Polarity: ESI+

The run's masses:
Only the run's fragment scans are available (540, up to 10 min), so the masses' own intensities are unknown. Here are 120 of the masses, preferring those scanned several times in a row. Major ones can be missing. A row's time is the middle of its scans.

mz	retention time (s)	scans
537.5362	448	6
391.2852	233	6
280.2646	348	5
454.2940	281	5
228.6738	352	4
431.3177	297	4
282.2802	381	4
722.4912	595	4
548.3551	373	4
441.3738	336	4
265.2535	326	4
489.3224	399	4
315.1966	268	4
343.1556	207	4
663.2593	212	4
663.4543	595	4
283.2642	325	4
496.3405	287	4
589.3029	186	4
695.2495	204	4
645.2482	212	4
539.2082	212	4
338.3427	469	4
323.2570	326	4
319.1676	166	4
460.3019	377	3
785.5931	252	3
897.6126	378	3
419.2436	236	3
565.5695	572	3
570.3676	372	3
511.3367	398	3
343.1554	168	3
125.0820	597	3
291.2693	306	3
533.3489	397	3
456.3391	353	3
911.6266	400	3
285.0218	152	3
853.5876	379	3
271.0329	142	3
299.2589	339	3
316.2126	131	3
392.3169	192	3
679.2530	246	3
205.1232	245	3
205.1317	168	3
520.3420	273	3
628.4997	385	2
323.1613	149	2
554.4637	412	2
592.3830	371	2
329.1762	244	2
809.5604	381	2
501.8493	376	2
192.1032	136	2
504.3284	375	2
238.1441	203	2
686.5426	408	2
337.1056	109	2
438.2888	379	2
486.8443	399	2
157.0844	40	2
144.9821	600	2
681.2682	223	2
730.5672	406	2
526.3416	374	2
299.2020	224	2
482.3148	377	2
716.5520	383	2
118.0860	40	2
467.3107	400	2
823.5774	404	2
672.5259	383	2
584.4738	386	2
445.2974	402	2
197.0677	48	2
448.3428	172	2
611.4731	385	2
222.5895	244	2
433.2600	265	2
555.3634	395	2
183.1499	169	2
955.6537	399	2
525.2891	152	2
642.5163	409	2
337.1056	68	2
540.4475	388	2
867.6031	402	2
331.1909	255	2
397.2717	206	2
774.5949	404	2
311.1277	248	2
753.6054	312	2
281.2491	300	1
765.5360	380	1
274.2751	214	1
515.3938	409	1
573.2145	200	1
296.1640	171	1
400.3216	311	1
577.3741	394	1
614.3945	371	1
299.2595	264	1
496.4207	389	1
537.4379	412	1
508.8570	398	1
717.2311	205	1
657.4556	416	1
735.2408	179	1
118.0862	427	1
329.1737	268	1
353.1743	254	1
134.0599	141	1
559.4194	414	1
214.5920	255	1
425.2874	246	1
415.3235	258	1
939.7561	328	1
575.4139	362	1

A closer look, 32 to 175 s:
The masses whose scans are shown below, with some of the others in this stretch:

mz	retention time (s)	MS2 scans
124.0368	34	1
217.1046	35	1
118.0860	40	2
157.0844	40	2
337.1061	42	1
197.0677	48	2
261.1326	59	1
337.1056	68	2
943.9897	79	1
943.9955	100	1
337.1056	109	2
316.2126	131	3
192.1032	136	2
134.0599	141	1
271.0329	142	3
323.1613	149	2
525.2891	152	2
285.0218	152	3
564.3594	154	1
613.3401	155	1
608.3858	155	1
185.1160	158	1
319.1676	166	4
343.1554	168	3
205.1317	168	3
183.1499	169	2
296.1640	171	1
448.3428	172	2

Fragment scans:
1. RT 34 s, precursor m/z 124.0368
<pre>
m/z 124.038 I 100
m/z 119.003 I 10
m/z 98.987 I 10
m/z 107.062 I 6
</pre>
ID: Tentative composition C4H7NNaO2+. This scan alone may not settle the call.

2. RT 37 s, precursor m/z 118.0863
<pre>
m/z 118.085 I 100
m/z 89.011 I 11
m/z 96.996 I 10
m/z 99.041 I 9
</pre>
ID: The ion is C5H12NO2+.

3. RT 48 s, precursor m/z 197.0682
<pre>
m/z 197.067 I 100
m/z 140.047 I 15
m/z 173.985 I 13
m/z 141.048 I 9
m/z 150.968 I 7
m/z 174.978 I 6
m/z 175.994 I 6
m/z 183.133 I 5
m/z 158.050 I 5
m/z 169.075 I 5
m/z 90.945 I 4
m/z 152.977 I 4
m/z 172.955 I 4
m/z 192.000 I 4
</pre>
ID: Tentative composition C7H9N4O3+. This scan alone may not settle the call.

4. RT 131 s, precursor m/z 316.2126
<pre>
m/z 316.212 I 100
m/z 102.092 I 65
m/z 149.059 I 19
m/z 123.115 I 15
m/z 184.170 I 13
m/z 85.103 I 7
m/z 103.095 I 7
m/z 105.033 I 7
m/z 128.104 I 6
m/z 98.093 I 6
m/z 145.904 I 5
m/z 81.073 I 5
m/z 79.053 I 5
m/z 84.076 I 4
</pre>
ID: Ion C16H30NO5+, likely [M+H]+ of C16H29NO5; structure open. This scan alone may not settle the call.
Structure candidates for C16H29NO5 [M+H]+, most likely first:
- COC(=O)CCC(=O)OCCN1C(C)(C)CC(O)CC1(C)C 0.09
- CC1(C)CC(OC(=O)CCCC(=O)O)CC(C)(C)N1CCO (in silico) 0.03
- not listed 0.88
Peak formulas, by exact mass:
- 79.053: C6H7+
- 102.092: C5H12NO+
- 105.033: C7H5O+
- 149.059: C9H9O2+
- 184.170: C11H22NO+ loss of C5H8O4
- 316.212: C16H30NO5+ (precursor)

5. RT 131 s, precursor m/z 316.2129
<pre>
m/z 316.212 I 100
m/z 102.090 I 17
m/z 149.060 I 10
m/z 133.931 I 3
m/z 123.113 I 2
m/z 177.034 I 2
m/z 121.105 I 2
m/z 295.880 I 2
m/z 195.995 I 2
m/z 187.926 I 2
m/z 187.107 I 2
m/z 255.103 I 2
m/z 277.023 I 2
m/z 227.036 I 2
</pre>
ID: The ion is C16H30NO5+. This scan alone may not settle the call.

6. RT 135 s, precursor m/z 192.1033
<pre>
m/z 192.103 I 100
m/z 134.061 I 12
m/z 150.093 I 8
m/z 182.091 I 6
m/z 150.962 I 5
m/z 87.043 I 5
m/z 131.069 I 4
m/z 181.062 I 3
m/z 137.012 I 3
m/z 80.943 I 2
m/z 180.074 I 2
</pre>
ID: The ion is C11H14NO2+. This scan alone may not settle the call.

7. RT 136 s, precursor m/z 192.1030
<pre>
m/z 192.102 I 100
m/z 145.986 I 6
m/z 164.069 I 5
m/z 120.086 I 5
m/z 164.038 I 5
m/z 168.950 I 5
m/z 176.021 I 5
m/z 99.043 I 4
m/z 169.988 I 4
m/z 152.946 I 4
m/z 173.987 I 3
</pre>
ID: The ion is C11H14NO2+. This scan alone may not settle the call.

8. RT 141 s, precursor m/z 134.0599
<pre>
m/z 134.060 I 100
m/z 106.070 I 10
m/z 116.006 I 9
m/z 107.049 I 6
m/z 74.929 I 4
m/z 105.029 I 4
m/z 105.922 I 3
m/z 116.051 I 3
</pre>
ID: The ion is C8H8NO+.

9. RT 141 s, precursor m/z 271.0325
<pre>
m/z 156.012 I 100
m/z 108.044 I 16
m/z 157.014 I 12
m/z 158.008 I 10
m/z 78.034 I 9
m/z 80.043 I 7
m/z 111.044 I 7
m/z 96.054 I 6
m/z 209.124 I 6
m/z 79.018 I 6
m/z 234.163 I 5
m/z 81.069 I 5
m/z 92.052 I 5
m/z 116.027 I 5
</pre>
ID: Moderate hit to sulfamethizole, Cc1nnc(NS(=O)(=O)c2ccc(N)cc2)s1; C9H10N4O2S2 as [M+H]+. The formula is firmer than the structure.
Peak formulas, by exact mass:
- 108.044: C6H6NO+ loss of C3H5N3OS2
- 116.027: C3H6N3S+ loss of C6H5NO2S
- 156.012: C6H6NO2S+ loss of C3H5N3S
- 158.008: C6H8NS2+ loss of C3H3N3O2

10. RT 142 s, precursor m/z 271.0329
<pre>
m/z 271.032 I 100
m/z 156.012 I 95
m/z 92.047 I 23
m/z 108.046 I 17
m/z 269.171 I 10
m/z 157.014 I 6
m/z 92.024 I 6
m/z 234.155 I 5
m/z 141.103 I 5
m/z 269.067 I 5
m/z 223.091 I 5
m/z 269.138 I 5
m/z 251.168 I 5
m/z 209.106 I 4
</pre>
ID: Tentatively sulfamethizole, Cc1nnc(NS(=O)(=O)c2ccc(N)cc2)s1 (C9H10N4O2S2, [M+H]+). Likely class: Benzene and substituted derivatives.
Structure candidates for C9H10N4O2S2 [M+H]+, most likely first:
- sulfamethizole, Cc1nnc(NS(=O)(=O)c2ccc(N)cc2)s1 0.58
- not listed 0.42
Peak formulas, by exact mass:
- 92.024: C4H2N3+ loss of C5H9NO2S2
- 156.012: C6H6NO2S+ loss of C3H5N3S
- 271.032: C9H11N4O2S2+ (precursor)

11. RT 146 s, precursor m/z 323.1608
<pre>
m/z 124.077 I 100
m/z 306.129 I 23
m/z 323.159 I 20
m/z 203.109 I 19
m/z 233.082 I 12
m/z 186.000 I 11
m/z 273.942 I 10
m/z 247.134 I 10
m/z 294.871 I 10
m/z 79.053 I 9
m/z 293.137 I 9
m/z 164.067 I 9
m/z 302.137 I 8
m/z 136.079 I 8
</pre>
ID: Tentative composition C16H23N2O5+.

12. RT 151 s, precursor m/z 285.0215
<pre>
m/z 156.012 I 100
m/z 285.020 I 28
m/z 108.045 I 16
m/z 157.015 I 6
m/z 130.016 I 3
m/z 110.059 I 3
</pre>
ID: [M+H]+ of C10H9ClN4O2S, probably Sulfachloropyridazine, Nc1ccc(S(=O)(=O)Nc2ccc(Cl)nn2)cc1. Likely class: Benzene and substituted derivatives.
Structure candidates for C10H9ClN4O2S [M+H]+, most likely first:
- Sulfachloropyridazine, Nc1ccc(S(=O)(=O)Nc2ccc(Cl)nn2)cc1 0.89
- Sulfaclozine, Nc1ccc(S(=O)(=O)Nc2cncc(Cl)n2)cc1 0.04
- not listed 0.07
Peak formulas, by exact mass:
- 108.045: C6H6NO+ loss of C4H4ClN3OS
- 156.012: C6H6NO2S+ from *S(=O)(=O)c1ccc(N)cc1
- 285.020: C10H10ClN4O2S+ (precursor)

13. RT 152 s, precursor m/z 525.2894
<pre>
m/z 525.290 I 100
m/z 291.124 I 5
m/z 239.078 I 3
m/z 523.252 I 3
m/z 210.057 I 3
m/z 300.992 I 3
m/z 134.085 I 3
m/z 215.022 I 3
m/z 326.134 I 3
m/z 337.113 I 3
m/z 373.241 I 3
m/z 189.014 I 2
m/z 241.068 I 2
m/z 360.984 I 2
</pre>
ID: The ion is C22H46NaO12+. Another ion of the same compound would help confirm this.

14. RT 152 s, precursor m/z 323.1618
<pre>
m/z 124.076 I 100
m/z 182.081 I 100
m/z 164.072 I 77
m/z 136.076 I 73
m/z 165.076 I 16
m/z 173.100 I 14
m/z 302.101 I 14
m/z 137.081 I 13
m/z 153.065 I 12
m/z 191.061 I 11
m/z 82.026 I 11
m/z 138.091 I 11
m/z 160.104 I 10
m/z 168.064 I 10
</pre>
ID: Tentative composition C16H23N2O5+.
Peak formulas, by exact mass:
- 124.076: C7H10NO+ loss of C9H13NO4
- 136.076: C8H10NO+ loss of C8H13NO4
- 138.091: C8H12NO+ loss of C8H11NO4
- 153.065: C7H9N2O2+ loss of C9H14O3
- 164.072: C9H10NO2+ loss of C7H13NO3
- 182.081: C9H12NO3+ loss of C7H11NO2
- 191.061: C13H7N2+

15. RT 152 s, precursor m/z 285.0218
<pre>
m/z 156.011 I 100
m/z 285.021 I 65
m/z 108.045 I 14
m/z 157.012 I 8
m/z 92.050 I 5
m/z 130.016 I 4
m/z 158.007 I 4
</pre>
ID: Best structure, with high confidence: Sulfachloropyridazine, Nc1ccc(S(=O)(=O)Nc2ccc(Cl)nn2)cc1 (C10H9ClN4O2S, [M+H]+). Likely class: Benzene and substituted derivatives.
Structure candidates for C10H9ClN4O2S [M+H]+, most likely first:
- Sulfachloropyridazine, Nc1ccc(S(=O)(=O)Nc2ccc(Cl)nn2)cc1 0.91
- Sulfaclozine, Nc1ccc(S(=O)(=O)Nc2cncc(Cl)n2)cc1 0.04
- not listed 0.05
Peak formulas, by exact mass:
- 92.050: C6H6N+ from *c1ccc(N)cc1
- 108.045: C6H6NO+ loss of C4H4ClN3OS
- 130.016: C4H5ClN3+ from *Nc1ccc(Cl)nn1
- 156.011: C6H6NO2S+ from *S(=O)(=O)c1ccc(N)cc1
- 285.021: C10H10ClN4O2S+ (precursor)

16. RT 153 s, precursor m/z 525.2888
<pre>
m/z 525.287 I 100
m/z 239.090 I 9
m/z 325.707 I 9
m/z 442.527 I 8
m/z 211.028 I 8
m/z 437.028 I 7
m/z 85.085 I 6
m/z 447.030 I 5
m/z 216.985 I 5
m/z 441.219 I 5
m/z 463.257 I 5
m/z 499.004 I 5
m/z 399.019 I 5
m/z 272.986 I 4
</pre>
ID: Tentative composition C22H46NaO12+. Another ion of the same compound would help confirm this.

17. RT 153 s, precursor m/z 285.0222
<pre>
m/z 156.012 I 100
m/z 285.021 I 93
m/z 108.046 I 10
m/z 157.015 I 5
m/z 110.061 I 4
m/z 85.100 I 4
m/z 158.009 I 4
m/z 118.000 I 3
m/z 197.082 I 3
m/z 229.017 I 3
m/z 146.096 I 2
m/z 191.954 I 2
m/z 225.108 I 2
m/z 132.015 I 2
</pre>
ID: [M+H]+ of C10H9ClN4O2S, probably Sulfachloropyridazine, Nc1ccc(S(=O)(=O)Nc2ccc(Cl)nn2)cc1. Likely class: Benzene and substituted derivatives.
Structure candidates for C10H9ClN4O2S [M+H]+, most likely first:
- Sulfachloropyridazine, Nc1ccc(S(=O)(=O)Nc2ccc(Cl)nn2)cc1 0.76
- Sulfaclozine, Nc1ccc(S(=O)(=O)Nc2cncc(Cl)n2)cc1 0.11
- not listed 0.13
Peak formulas, by exact mass:
- 110.061: C6H8NO+ loss of C4H2ClN3OS
- 156.012: C6H6NO2S+ from *S(=O)(=O)c1ccc(N)cc1
- 285.021: C10H10ClN4O2S+ (precursor)

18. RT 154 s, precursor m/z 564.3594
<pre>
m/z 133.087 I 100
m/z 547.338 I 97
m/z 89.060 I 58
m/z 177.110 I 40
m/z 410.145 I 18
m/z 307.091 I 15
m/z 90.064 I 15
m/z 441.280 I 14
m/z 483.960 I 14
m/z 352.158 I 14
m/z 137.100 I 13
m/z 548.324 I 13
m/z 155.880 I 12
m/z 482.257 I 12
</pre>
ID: [M+NH4]+ of C24H50O13, probably dodecaethylene glycol, OCCOCCOCCOCCOCCOCCOCCOCCOCCOCCOCCOCCO.

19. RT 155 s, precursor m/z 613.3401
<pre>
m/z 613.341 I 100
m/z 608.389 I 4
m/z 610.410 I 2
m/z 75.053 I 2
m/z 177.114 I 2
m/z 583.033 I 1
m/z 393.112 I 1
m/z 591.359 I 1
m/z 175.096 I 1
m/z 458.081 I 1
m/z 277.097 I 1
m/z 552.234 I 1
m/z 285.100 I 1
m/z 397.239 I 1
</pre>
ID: Tentative composition C26H54NaO14+. Another ion of the same compound would help confirm this.

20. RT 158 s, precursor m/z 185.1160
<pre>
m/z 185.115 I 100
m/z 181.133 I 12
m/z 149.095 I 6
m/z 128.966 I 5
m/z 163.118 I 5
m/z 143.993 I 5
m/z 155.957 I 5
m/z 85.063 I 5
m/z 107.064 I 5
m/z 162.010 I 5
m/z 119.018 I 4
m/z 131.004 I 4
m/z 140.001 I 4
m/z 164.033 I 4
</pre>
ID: Precursor loses 2 H2O to 149.095.

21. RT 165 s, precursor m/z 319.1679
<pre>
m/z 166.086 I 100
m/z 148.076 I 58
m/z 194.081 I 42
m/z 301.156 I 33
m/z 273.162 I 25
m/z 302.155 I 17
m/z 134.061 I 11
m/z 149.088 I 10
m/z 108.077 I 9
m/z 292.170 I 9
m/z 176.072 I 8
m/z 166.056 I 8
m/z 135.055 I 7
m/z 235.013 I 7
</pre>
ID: Ion C17H23N2O4+, likely [M+H]+ of C17H22N2O4; structure open.
Peak formulas, by exact mass:
- 134.061: C8H8NO+ loss of C9H15NO3
- 135.055: C7H7N2O+ loss of C10H16O3
- 148.076: C9H10NO+ loss of C8H13NO3
- 166.086: C9H12NO2+ loss of C8H11NO2
- 176.072: C10H10NO2+ loss of C7H13NO2
- 194.081: C10H12NO3+ loss of C7H11NO
- 301.156: C17H21N2O3+ loss of H2O

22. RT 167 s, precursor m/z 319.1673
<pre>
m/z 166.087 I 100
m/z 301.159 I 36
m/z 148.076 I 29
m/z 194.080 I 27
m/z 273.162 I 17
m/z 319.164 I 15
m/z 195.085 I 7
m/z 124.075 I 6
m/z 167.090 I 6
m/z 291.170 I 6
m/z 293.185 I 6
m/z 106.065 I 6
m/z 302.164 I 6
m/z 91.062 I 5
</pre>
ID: Ion C17H23N2O4+, likely [M+H]+ of C17H22N2O4; structure open. This scan alone may not settle the call.
Structure candidates for C17H22N2O4 [M+H]+, most likely first:
- CCc1c(Cc2[nH]c(C(=O)O)c(C)c2CC)[nH]c(C(=O)O)c1C 0.12
- not listed 0.88
Peak formulas, by exact mass:
- 106.065: C7H8N+
- 124.075: C7H10NO+ loss of C10H13NO3
- 148.076: C9H10NO+ loss of C8H13NO3
- 166.087: C9H12NO2+ loss of C8H11NO2
- 291.170: C16H23N2O3+ loss of CO
- 319.164: C17H23N2O4+ (precursor)

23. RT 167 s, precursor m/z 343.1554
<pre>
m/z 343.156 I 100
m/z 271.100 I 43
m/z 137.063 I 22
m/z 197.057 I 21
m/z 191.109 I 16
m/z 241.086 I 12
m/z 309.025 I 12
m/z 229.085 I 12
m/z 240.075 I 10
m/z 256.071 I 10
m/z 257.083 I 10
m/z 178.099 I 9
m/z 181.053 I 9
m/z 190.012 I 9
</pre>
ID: The ion is C20H23O5+. This scan alone may not settle the call.

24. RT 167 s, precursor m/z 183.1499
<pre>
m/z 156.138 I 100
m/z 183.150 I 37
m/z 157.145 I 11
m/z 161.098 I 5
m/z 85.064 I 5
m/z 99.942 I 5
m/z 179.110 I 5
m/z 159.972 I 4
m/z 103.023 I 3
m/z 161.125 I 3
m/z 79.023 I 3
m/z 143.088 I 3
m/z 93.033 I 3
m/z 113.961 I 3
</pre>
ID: Ion C10H19N2O+, likely [M+H]+ of C10H18N2O; structure open.
Peak formulas, by exact mass:
- 85.064: C5H9O+ loss of C5H10N2
- 156.138: C9H18NO+ loss of HCN
- 183.150: C10H19N2O+ (precursor)

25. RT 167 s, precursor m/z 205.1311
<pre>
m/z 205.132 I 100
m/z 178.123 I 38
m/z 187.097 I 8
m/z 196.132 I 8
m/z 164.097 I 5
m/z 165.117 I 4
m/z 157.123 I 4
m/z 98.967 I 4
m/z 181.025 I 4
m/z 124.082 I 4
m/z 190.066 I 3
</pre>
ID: Comes out with scan 24, and the two masses fit one molecule, C10H18N2O, as [M+H]+ there and [M+Na]+ here. That would make the ion C10H18N2NaO+.

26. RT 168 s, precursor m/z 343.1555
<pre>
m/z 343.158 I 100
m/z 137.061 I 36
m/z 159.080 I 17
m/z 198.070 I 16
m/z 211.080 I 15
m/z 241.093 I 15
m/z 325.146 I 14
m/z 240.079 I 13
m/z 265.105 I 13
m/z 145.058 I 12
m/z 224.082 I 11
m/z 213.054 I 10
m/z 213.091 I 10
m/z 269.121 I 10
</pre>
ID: Precursor loses H2O to 325.146. By mass alone: 137.061 C8H9O2+.

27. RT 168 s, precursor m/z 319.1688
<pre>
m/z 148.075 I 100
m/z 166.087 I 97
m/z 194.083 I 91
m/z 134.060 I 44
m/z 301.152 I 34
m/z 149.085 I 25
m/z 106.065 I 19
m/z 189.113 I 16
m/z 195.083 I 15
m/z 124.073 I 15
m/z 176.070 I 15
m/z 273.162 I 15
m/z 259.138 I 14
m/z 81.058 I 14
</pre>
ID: Precursor loses CH2O2 to 273.162. By mass alone: 106.065 C7H8N+.

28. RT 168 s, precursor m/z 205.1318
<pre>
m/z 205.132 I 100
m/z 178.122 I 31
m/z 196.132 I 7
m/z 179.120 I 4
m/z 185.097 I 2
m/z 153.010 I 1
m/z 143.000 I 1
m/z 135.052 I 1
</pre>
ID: Elutes with scan 24, and together they fit one molecule, C10H18N2O, as [M+H]+ there and [M+Na]+ here. So this ion is probably C10H18N2NaO+.

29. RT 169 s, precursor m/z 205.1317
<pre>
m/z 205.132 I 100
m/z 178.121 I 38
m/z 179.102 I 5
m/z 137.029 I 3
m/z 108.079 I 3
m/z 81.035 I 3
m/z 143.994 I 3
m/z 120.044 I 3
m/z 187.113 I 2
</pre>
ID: Appears at about the same time as scan 24, and together they fit one molecule, C10H18N2O, as [M+H]+ there and [M+Na]+ here. The ion is then C10H18N2NaO+.
Peak formulas, by exact mass:
- 108.079: C5H11NNa+ loss of C5H7NO
- 178.121: C9H17NNaO+ loss of HCN
- 205.132: C10H18N2NaO+ (precursor)

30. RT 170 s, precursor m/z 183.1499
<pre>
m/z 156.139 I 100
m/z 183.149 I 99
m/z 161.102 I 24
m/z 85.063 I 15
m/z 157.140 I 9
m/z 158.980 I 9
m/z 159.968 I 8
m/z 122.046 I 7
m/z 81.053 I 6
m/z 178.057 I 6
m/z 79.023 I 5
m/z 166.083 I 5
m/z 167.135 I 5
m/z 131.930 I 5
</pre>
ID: Ion C10H19N2O+, likely [M+H]+ of C10H18N2O; structure open. This scan alone may not settle the call.
Peak formulas, by exact mass:
- 156.139: C9H18NO+ loss of HCN
- 183.149: C10H19N2O+ (precursor)

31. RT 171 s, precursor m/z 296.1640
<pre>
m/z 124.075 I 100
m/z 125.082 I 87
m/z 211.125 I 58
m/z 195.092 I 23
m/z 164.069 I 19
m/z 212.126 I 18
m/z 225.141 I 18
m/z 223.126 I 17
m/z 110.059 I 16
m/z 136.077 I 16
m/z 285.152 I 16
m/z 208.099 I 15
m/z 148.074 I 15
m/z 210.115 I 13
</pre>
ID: Tentative composition C19H22NO2+.

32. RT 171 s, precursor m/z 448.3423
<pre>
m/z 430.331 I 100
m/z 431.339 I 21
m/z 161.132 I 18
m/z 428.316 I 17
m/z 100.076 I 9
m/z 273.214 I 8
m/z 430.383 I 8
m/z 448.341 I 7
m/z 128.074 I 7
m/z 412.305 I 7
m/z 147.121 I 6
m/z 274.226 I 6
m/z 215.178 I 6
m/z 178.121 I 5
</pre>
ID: The ion is C27H46NO4+. Likely class: Steroids and steroid derivatives.
Peak formulas, by exact mass:
- 100.076: C5H10NO+
- 161.132: C12H17+
- 430.331: C27H44NO3+ loss of H2O
- 431.339: C27H45NO3+•
- 448.341: C27H46NO4+ (precursor)

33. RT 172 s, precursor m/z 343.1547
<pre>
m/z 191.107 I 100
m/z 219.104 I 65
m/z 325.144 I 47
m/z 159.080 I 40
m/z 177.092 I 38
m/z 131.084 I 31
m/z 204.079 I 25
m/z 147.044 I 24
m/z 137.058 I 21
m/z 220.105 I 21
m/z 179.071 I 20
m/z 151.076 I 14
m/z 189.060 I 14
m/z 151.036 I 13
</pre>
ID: The ion is C20H23O5+.
Structure candidates, most likely first:
- 2,5-bis(4-hydroxy-3-methoxyphenyl)-3,4-dimethyloxolan-3-ol, COc1cc(C2OC(c3ccc(O)c(OC)c3)C(C)(O)C2C)ccc1O as [M+H-H2O]+ 0.21
- C=C1C(c2ccc(O)c(OC)c2)OC(c2ccc(O)c(OC)c2)C1C as [M+H]+ 0.08
- not listed 0.71
Peak formulas, by exact mass:
- 147.044: C9H7O2+ loss of C11H16O3
- 151.076: C9H11O2+ loss of C11H12O3
- 159.080: C11H11O+ loss of C9H12O4
- 177.092: C11H13O2+ loss of C9H10O3
- 179.071: C10H11O3+ loss of C10H12O2
- 191.107: C12H15O2+ loss of C8H8O3
- 204.079: C12H12O3+•
- 325.144: C20H21O4+ loss of H2O

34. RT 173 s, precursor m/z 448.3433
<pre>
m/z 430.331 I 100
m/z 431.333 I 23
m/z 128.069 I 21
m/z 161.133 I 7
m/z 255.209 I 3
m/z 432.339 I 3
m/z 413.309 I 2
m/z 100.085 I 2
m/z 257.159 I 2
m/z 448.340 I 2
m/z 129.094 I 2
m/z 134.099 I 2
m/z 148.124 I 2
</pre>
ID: The ion is C27H46NO4+. This scan alone may not settle the call.
Peak formulas, by exact mass:
- 161.133: C12H17+
- 430.331: C27H44NO3+ loss of H2O
- 448.340: C27H46NO4+ (precursor)

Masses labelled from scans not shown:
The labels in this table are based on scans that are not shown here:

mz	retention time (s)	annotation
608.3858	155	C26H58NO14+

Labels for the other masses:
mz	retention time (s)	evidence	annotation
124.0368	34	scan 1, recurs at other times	tentatively C4H7NNaO2+ (perhaps background, or a peak's tail)
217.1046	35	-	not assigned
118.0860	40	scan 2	probably C5H12NO2+
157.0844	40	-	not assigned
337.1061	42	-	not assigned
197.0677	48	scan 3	tentatively C7H9N4O3+
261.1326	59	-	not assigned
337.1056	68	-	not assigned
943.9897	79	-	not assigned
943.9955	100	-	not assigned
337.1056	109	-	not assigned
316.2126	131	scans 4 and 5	probably C16H29NO5 [M+H]+
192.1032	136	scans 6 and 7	probably C11H14NO2+
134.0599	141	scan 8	probably C8H8NO+
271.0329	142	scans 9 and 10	tentatively sulfamethizole or an isomer, C9H10N4O2S2 [M+H]+, often an added standard
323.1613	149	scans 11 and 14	tentatively C16H23N2O5+
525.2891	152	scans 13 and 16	probably C22H46NaO12+
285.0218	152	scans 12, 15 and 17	likely Sulfachloropyridazine, C10H9ClN4O2S [M+H]+, often an added standard
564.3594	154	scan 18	likely dodecaethylene glycol, C24H50O13 [M+NH4]+, usually a lab contaminant
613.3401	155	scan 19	tentatively C26H54NaO14+
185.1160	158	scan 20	not assigned
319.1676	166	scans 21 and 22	probably C17H22N2O4 [M+H]+
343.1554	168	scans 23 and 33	probably C20H23O5+
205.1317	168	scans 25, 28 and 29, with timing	probably [M+Na]+ of the molecule that gives 183.1499 (C10H18N2O)
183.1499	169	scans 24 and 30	probably C10H18N2O [M+H]+
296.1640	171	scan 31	tentatively C19H22NO2+
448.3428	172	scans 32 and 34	C27H46NO4+

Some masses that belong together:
- At 169 s, 2 masses probably come from one molecule, C10H18N2O: 183.1499 [M+H]+ and 205.1317 [M+Na]+.